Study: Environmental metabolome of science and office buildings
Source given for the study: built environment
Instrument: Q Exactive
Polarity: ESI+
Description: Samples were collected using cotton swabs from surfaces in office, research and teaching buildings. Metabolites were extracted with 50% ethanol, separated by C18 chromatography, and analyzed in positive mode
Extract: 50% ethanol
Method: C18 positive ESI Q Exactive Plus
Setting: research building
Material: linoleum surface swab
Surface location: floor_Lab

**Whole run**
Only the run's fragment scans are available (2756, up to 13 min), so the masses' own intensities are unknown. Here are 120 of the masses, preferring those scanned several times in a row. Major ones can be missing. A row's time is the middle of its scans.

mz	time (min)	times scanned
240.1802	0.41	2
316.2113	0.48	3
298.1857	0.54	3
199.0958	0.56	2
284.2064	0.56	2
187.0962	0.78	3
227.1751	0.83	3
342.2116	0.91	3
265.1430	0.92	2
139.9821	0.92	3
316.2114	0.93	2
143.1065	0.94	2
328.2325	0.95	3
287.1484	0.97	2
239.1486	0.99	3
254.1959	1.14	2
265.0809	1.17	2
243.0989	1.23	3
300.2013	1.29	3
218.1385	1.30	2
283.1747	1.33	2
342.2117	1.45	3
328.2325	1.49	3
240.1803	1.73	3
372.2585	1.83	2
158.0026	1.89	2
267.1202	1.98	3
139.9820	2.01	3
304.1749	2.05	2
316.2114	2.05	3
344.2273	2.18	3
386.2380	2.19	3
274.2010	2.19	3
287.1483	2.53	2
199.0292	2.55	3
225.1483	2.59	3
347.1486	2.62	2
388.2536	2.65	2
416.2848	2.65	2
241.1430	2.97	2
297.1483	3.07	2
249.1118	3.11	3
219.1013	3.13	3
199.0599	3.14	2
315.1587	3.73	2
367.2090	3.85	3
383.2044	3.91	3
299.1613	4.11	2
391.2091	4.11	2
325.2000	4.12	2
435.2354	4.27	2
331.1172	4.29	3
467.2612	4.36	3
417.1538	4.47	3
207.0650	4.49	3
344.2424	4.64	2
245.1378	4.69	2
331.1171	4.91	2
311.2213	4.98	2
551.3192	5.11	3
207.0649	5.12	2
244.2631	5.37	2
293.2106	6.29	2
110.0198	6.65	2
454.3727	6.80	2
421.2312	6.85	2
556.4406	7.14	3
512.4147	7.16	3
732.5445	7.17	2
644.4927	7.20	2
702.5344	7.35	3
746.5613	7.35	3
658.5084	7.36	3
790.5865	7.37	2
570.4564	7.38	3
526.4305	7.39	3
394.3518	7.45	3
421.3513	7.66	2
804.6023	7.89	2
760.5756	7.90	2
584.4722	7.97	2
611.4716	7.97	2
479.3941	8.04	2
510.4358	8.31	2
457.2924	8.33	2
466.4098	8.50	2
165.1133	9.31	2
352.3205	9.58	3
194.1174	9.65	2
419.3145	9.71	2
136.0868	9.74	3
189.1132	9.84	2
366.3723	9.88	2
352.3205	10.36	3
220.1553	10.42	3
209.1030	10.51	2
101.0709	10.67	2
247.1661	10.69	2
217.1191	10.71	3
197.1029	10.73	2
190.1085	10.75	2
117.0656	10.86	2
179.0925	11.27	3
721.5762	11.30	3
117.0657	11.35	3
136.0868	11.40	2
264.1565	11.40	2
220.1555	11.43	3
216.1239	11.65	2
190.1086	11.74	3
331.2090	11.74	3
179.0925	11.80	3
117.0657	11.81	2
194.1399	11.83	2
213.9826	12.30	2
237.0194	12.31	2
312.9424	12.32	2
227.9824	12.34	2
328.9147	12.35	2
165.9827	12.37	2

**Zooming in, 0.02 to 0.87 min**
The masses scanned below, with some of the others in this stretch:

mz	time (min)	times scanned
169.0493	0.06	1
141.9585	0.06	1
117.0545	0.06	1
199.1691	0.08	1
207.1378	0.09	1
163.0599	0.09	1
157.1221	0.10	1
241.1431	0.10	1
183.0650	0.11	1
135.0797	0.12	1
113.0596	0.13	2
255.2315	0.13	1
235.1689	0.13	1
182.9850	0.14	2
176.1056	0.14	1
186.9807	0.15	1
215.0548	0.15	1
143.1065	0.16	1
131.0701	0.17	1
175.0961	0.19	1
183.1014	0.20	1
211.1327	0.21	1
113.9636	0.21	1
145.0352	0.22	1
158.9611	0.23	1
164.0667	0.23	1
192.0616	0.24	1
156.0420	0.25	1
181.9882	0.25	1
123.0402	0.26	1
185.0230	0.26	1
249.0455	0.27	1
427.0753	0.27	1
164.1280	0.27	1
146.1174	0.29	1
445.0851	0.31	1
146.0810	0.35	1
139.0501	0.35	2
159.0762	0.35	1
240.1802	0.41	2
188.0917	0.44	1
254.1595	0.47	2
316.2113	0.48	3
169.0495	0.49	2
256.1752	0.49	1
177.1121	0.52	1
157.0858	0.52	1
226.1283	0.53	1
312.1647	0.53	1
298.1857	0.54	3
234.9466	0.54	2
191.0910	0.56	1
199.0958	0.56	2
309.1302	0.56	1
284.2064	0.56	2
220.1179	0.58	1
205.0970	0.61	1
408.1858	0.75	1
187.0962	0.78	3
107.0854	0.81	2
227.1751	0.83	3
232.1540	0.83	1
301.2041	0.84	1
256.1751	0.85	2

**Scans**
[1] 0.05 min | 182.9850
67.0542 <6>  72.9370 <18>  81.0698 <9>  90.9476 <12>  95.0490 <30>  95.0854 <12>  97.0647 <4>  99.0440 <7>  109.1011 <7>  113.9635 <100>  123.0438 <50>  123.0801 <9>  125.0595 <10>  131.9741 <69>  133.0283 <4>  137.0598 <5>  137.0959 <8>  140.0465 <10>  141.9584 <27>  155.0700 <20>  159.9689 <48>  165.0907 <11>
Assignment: Likely iron adduct ion: FeC5H7N2O2+.

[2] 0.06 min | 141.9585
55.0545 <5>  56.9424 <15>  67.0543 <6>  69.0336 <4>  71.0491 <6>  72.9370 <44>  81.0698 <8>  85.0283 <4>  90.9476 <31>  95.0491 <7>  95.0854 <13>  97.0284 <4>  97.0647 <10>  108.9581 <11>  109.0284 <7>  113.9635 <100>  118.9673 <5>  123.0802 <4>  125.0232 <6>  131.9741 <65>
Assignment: Likely inorganic or metal-containing ion.

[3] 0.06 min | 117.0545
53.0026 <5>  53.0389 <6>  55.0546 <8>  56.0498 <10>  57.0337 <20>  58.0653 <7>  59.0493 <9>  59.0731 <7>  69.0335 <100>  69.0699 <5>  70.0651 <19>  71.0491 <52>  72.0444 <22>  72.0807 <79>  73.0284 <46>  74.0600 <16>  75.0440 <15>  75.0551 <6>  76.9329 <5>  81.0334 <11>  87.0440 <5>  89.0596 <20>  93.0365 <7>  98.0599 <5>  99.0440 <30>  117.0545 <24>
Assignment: Losses from the precursor: H2O to 99.0440, CO to 89.0596, CH2O2 to 71.0491, C2H4O2 to 57.0337. By mass alone: 99.0440 C5H7O2+, 89.0596 C4H9O2+, 87.0440 C4H7O2+, 75.0551 C2H7N2O+, 75.0440 C3H7O2+, 73.0284 C3H5O2+, 72.0444 C3H6NO+, 71.0491 C4H7O+, 69.0335 C4H5O+, 59.0493 C3H7O+, 57.0337 C3H5O+, 56.0498 C3H6N+, 55.0546 C4H7+, 53.0389 C4H5+. Often a marker: 89.0596 (polyethylene glycol unit); isomers are possible. No confident formula. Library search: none.

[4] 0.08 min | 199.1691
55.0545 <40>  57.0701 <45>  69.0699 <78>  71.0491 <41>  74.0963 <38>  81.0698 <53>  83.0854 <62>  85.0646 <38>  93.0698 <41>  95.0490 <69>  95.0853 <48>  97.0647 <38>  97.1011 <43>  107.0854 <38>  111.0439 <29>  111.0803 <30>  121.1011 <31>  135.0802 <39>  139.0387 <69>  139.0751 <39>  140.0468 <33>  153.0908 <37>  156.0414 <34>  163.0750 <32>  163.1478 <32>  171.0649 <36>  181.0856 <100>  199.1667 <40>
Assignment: C12H23O2+; most likely C12H22O2 as [M+H]+. No structure assigned.
Assigned peaks:
55.0545 C4H7+ (loss of C8H16O2)
57.0701 C4H9+ (loss of C8H14O2)
69.0699 C5H9+ (loss of C7H14O2)
71.0491 C4H7O+ (loss of C8H16O)
81.0698 C6H9+ (loss of C6H14O2)
83.0854 C6H11+ (loss of C6H12O2)
85.0646 C5H9O+ (loss of C7H14O)
93.0698 C7H9+
95.0490 C6H7O+
95.0853 C7H11+ (loss of C5H12O2)
97.0647 C6H9O+ (loss of C6H14O)
97.1011 C7H13+ (loss of C5H10O2)
107.0854 C8H11+
111.0803 C7H11O+ (loss of C5H12O)
121.1011 C9H13+
163.1478 C12H19+ (loss of 2 H2O)
199.1667 C12H23O2+ precursor
Candidates for C12H22O2 [M+H]+, with the chance of each:
14% 5-Dodecanolide, CCCCCCCC1CCCC(=O)O1
4% 3Z-Decenyl acetate, CCCCCCC=CCCOC(C)=O
82% none of these

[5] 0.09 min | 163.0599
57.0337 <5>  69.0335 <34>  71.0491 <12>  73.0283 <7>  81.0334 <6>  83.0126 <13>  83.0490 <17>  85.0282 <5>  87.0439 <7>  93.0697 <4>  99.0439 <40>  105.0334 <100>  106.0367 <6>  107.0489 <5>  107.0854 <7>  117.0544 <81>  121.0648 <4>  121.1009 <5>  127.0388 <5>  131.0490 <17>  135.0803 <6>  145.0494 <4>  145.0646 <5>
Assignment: Ion formula C6H11O5+; adduct and structure open.
Assigned peaks:
57.0337 C3H5O+ (loss of C3H6O4)
69.0335 C4H5O+ (loss of C2H6O4)
71.0491 C4H7O+ (loss of C2H4O4)
73.0283 C3H5O2+ (loss of C3H6O3)
81.0334 C5H5O+
83.0126 C4H3O2+
83.0490 C5H7O+ (loss of CH4O4)
85.0282 C4H5O2+ (loss of C2H6O3)
87.0439 C4H7O2+ (loss of C2H4O3)
99.0439 C5H7O2+ (loss of CH2O2 + H2O)
117.0544 C5H9O3+ (loss of CH2O2)
127.0388 C6H7O3+ (loss of 2 H2O)
145.0494 C6H9O4+ (loss of H2O)

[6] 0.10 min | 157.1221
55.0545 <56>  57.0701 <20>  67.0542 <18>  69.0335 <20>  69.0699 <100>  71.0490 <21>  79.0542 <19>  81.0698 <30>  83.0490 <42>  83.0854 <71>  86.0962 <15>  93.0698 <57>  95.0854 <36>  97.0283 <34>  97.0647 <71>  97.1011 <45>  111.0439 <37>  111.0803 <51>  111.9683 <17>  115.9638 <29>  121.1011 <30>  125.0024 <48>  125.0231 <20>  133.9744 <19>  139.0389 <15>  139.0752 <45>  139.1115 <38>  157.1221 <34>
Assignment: Losses from the precursor: H2O to 139.1115, 2 H2O to 121.1011, C2H6O to 111.0803, C2H4O2 to 97.1011. By mass alone: 139.1115 C9H15O+, 111.0803 C7H11O+, 97.1011 C7H13+, 97.0647 C6H9O+, 95.0854 C7H11+, 86.0962 C5H12N+, 83.0854 C6H11+, 83.0490 C5H7O+, 81.0698 C6H9+, 71.0490 C4H7O+, 69.0699 C5H9+, 69.0335 C4H5O+, 67.0542 C5H7+, 57.0701 C4H9+, 55.0545 C4H7+. No confident formula. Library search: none.

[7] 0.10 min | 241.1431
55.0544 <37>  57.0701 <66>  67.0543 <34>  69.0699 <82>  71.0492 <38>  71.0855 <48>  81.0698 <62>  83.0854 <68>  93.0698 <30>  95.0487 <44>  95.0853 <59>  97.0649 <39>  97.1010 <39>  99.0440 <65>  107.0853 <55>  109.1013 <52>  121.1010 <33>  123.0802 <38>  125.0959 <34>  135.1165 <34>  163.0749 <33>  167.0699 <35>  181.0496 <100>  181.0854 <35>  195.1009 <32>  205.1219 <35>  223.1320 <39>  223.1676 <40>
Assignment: Ion formula C13H21O4+; adduct and structure open.
Assigned peaks:
55.0544 C4H7+ (loss of C9H14O4)
57.0701 C4H9+ (loss of C9H12O4)
67.0543 C5H7+ (loss of C8H14O4)
69.0699 C5H9+ (loss of C8H12O4)
71.0492 C4H7O+ (loss of C9H14O3)
71.0855 C5H11+ (loss of C8H10O4)
81.0698 C6H9+ (loss of C7H12O4)
83.0854 C6H11+ (loss of C7H10O4)
93.0698 C7H9+ (loss of C6H12O4)
95.0487 C6H7O+ (loss of C7H14O3)
95.0853 C7H11+ (loss of C6H10O4)
97.0649 C6H9O+ (loss of C7H12O3)
97.1010 C7H13+ (loss of C6H8O4)
99.0440 C5H7O2+ (loss of C8H14O2)
107.0853 C8H11+ (loss of C5H10O4)
109.1013 C8H13+ (loss of C5H8O4)
121.1010 C9H13+ (loss of C4H8O4)
123.0802 C8H11O+ (loss of C5H10O3)
125.0959 C8H13O+ (loss of C5H8O3)
135.1165 C10H15+ (loss of C3H6O4)
163.0749 C10H11O2+
167.0699 C9H11O3+ (loss of C4H10O)
181.0854 C10H13O3+ (loss of C3H8O)
195.1009 C11H15O3+ (loss of C2H6O)
205.1219 C13H17O2+ (loss of 2 H2O)
223.1320 C13H19O3+ (loss of H2O)

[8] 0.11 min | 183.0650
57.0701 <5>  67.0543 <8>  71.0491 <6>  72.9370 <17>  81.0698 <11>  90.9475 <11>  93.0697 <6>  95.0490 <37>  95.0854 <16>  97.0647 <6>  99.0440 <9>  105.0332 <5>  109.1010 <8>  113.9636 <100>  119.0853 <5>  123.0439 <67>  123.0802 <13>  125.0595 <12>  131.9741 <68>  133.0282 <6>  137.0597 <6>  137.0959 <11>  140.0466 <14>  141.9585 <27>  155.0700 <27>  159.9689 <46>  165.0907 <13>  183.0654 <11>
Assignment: C9H11O4+; most likely C9H10O4 as [M+H]+. No structure assigned. Some main peaks are unassigned, so the spectrum may be mixed.

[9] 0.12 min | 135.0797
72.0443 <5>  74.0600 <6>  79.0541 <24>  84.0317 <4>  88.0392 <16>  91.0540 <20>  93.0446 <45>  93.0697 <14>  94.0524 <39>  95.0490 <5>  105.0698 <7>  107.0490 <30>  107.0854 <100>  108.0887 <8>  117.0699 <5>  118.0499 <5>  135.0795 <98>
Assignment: Tentative composition C9H11O+. A better scan would help confirm this.
Assigned peaks:
79.0541 C6H7+ (loss of C3H4O)
91.0540 C7H7+ (loss of C2H4O)
93.0697 C7H9+ (loss of C2H2O)
105.0698 C8H9+ (loss of CH2O)
107.0490 C7H7O+ (loss of C2H4)
107.0854 C8H11+ (loss of CO)
117.0699 C9H9+ (loss of H2O)
135.0795 C9H11O+ precursor

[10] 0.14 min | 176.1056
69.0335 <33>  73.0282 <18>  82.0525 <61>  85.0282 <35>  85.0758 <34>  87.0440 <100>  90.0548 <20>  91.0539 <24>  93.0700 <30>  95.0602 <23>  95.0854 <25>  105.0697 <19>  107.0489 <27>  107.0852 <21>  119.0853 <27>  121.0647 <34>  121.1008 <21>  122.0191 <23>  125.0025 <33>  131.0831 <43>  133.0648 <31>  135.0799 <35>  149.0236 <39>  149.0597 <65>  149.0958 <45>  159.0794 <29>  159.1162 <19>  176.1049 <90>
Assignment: Losses from the precursor: NH3 to 159.0794, HCN to 149.0958, CH3NO to 131.0831. By mass alone: 149.0958 C10H13O+, 135.0799 C9H11O+, 121.1008 C9H13+, 121.0647 C8H9O+, 119.0853 C9H11+, 107.0852 C8H11+, 107.0489 C7H7O+, 105.0697 C8H9+, 95.0854 C7H11+, 93.0700 C7H9+, 91.0539 C7H7+, 69.0335 C4H5O+. Often a marker: 91.0539 (benzyl or tropylium); isomers are possible. No confident formula. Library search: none.

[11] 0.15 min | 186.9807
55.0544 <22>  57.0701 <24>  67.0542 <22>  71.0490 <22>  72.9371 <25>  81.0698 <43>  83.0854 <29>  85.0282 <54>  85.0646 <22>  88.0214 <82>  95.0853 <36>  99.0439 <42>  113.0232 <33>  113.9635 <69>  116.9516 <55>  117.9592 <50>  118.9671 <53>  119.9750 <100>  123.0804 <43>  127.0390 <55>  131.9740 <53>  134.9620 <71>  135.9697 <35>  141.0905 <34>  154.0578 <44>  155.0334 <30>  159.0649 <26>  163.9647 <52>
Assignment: Likely inorganic or metal-containing ion. A better scan would help confirm this.

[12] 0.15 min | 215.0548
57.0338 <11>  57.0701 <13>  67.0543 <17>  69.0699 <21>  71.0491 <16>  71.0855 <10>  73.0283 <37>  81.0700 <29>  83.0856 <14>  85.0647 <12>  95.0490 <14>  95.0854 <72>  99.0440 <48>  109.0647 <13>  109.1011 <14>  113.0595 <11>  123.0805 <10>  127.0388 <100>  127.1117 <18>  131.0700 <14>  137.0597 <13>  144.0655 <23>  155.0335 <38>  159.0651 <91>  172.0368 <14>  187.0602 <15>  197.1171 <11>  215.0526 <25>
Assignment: C9H11O6+; most likely C9H10O6 as [M+H]+. No structure assigned.
Assigned peaks:
57.0338 C3H5O+ (loss of C6H6O5)
67.0543 C5H7+ (loss of C4H4O6)
69.0699 C5H9+ (loss of C4H2O6)
71.0491 C4H7O+ (loss of C5H4O5)
73.0283 C3H5O2+ (loss of C6H6O4)
81.0700 C6H9+ (loss of C3H2O6)
83.0856 C6H11+ (loss of C3O6)
85.0647 C5H9O+ (loss of C4H2O5)
95.0490 C6H7O+ (loss of C3H4O5)
99.0440 C5H7O2+ (loss of C4H4O4)
109.0647 C7H9O+ (loss of C2H2O5)
113.0595 C6H9O2+ (loss of C3H2O4)
127.0388 C6H7O3+ (loss of C3H4O3)
131.0700 C6H11O3+ (loss of C3O3)
137.0597 C8H9O2+ (loss of CH2O4)
155.0335 C7H7O4+ (loss of C2H4O2)
159.0651 C7H11O4+ (loss of C2O2)
172.0368 C7H8O5+•
187.0602 C8H11O5+ (loss of CO)
215.0526 C9H11O6+ precursor

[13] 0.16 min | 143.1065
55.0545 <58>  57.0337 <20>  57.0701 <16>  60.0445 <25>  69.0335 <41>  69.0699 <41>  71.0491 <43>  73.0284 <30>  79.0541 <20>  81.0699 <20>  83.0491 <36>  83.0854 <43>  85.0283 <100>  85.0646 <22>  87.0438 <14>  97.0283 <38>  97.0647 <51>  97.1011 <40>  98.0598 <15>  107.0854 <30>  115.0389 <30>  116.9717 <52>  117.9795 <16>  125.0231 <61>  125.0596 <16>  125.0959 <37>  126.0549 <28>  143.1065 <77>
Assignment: C8H15O2+; most likely C8H14O2 as [M+H]+. No structure assigned.
Assigned peaks:
55.0545 C4H7+ (loss of C4H8O2)
57.0337 C3H5O+ (loss of C5H10O)
57.0701 C4H9+ (loss of C4H6O2)
69.0335 C4H5O+ (loss of C4H10O)
69.0699 C5H9+ (loss of C3H6O2)
71.0491 C4H7O+ (loss of C4H8O)
73.0284 C3H5O2+ (loss of C5H10)
79.0541 C6H7+
81.0699 C6H9+ (loss of C2H6O2)
83.0491 C5H7O+ (loss of C3H8O)
83.0854 C6H11+ (loss of C2H4O2)
85.0283 C4H5O2+ (loss of C4H10)
85.0646 C5H9O+ (loss of C3H6O)
87.0438 C4H7O2+ (loss of C4H8)
97.0647 C6H9O+ (loss of C2H6O)
97.1011 C7H13+ (loss of CH2O2)
107.0854 C8H11+ (loss of 2 H2O)
125.0959 C8H13O+ (loss of H2O)
143.1065 C8H15O2+ precursor

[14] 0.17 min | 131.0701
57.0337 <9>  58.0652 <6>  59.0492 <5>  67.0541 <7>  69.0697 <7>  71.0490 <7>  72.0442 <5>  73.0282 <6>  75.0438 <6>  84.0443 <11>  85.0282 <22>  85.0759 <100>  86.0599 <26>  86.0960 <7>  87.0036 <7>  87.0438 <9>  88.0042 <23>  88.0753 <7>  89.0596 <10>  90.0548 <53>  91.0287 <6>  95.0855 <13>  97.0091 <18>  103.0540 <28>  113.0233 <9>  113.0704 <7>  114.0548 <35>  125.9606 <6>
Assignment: C6H11O3+; most likely C6H10O3 as [M+H]+. No structure assigned. Some main peaks are unassigned, so the spectrum may be mixed.

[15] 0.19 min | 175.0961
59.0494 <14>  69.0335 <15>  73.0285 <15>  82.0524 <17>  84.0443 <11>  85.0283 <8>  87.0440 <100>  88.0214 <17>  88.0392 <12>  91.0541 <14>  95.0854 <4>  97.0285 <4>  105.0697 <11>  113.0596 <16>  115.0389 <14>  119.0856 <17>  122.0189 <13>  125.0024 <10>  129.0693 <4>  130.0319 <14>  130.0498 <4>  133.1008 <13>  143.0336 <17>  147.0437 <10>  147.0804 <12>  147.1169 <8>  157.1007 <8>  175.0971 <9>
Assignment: Tentative composition C8H15O4+.
Assigned peaks:
59.0494 C3H7O+ (loss of C5H8O3)
69.0335 C4H5O+ (loss of C4H10O3)
73.0285 C3H5O2+ (loss of C5H10O2)
85.0283 C4H5O2+ (loss of C4H10O2)
87.0440 C4H7O2+ (loss of C4H8O2)
91.0541 C7H7+
95.0854 C7H11+ (loss of CH4O4)
97.0285 C5H5O2+
113.0596 C6H9O2+ (loss of C2H6O2)
115.0389 C5H7O3+ (loss of C3H8O)
175.0971 C8H15O4+ precursor

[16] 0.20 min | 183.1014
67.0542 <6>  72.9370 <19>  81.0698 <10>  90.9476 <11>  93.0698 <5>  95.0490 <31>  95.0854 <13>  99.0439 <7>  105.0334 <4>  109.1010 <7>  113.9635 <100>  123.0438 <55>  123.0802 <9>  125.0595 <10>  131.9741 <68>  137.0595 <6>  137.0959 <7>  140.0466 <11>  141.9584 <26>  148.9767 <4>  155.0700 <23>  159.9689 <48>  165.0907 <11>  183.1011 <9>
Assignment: C10H15O3+; most likely C10H14O3 as [M+H]+. No structure assigned. Some main peaks are unassigned, so the spectrum may be mixed.

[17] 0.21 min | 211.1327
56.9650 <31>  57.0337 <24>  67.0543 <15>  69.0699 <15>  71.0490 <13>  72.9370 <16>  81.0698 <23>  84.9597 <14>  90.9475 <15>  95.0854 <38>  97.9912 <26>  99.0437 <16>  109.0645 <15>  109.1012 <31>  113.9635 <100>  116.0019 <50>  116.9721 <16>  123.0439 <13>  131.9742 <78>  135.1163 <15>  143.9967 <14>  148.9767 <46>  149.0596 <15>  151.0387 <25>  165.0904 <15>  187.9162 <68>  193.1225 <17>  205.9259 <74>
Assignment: C12H19O3+; most likely C12H18O3 as [M+H]+. No structure assigned. Some main peaks are unassigned, so the spectrum may be mixed.

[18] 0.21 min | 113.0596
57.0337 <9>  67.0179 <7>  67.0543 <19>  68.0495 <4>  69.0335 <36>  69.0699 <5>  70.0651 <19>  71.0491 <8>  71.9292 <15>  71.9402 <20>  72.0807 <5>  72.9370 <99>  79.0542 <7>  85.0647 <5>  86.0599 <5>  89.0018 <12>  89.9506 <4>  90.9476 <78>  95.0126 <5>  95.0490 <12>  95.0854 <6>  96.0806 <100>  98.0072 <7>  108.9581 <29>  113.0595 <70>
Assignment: Losses from the precursor: H2O to 95.0490, CH2O2 to 67.0543. By mass alone: 95.0490 C6H7O+, 85.0647 C5H9O+, 79.0542 C6H7+, 71.0491 C4H7O+, 69.0335 C4H5O+, 67.0543 C5H7+, 67.0179 C4H3O+, 57.0337 C3H5O+. No confident formula. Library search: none.

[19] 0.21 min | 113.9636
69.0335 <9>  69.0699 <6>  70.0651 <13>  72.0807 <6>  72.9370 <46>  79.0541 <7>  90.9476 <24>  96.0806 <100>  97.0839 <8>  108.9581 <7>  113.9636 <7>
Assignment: Likely iron adduct ion: FeC2H4NO+. A better scan would help confirm this.

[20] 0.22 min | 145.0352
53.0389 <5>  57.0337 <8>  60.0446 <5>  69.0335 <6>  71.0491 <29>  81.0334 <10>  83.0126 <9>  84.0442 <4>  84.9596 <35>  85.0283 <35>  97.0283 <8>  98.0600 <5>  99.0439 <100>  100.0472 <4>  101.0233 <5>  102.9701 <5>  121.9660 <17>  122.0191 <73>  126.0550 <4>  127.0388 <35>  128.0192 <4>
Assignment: By mass alone: 99.0439 C5H7O2+, 97.0283 C5H5O2+, 85.0283 C4H5O2+, 83.0126 C4H3O2+, 81.0334 C5H5O+, 71.0491 C4H7O+, 69.0335 C4H5O+. No confident formula. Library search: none.

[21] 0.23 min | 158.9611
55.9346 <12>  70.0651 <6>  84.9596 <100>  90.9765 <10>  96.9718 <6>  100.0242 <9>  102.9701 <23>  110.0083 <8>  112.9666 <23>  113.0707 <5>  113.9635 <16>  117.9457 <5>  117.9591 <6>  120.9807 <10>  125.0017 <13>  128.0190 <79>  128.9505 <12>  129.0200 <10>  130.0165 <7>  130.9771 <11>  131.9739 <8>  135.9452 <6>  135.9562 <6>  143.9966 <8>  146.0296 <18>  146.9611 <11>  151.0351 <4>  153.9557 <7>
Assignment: Likely inorganic or metal-containing ion.

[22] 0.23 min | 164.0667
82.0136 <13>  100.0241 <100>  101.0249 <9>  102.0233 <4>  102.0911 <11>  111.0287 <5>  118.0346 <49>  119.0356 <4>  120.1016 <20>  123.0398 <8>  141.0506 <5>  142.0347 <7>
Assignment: No confident formula. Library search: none.

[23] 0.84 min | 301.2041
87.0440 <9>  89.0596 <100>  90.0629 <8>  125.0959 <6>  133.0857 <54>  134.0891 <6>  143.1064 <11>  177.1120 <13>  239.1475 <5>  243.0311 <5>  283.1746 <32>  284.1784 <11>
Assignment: Tentatively Hexaethylene glycol, OCCOCCOCCOCCOCCOCCO (C12H26O7, [M+NH4]+). The selected precursor is its M+1 isotope peak.

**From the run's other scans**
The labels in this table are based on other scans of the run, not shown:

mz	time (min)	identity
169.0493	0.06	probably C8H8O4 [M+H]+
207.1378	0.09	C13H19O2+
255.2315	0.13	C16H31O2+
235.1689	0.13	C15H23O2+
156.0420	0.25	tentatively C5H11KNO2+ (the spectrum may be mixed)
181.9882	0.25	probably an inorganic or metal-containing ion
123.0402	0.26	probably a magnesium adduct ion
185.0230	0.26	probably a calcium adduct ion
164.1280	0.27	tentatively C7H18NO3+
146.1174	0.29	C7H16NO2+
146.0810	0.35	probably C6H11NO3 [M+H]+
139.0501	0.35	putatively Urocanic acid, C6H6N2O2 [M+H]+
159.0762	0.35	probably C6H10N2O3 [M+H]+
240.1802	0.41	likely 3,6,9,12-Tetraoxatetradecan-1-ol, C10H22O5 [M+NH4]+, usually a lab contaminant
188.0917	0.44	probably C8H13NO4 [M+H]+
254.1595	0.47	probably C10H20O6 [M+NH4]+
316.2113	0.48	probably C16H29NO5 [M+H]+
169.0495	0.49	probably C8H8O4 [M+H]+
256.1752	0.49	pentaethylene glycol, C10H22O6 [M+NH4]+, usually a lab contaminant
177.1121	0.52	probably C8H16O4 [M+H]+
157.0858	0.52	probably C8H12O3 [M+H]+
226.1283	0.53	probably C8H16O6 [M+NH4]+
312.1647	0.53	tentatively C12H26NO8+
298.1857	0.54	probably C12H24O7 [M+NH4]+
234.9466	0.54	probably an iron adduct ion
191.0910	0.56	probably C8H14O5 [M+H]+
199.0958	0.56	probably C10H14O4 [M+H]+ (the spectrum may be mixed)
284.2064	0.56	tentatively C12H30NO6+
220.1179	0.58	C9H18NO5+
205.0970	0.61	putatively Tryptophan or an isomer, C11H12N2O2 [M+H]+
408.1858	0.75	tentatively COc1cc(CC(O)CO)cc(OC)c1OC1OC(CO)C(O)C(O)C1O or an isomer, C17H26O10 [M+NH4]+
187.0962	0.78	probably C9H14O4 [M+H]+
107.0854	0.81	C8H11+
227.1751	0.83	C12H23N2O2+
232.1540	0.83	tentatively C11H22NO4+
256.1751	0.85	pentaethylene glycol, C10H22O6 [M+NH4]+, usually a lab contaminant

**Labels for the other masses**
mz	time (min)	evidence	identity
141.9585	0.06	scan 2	probably an inorganic or metal-containing ion
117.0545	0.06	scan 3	no label
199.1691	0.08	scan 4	probably C12H22O2 [M+H]+
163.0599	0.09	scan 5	C6H11O5+
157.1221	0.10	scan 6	no label
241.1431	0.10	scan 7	C13H21O4+
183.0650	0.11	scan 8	probably C9H10O4 [M+H]+ (the spectrum may be mixed)
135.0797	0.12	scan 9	tentatively C9H11O+
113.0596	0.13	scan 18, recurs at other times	no label (perhaps background, or a peak's tail)
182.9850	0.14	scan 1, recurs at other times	probably an iron adduct ion (perhaps background, or a peak's tail)
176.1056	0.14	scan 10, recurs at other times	no label (perhaps background, or a peak's tail)
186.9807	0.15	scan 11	probably an inorganic or metal-containing ion
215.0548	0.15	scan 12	probably C9H10O6 [M+H]+
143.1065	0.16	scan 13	probably C8H14O2 [M+H]+
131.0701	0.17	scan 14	probably C6H10O3 [M+H]+ (the spectrum may be mixed)
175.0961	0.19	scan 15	tentatively C8H15O4+
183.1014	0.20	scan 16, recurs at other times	probably C10H14O3 [M+H]+ (the spectrum may be mixed) (perhaps background, or a peak's tail)
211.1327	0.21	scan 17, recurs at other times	probably C12H18O3 [M+H]+ (the spectrum may be mixed) (perhaps background, or a peak's tail)
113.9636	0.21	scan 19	probably an iron adduct ion
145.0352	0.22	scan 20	no label
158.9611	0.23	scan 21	probably an inorganic or metal-containing ion
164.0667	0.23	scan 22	no label
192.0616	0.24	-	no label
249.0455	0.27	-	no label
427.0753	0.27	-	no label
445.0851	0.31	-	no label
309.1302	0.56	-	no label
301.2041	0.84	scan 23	perhaps an isotope peak of C12H30NO7+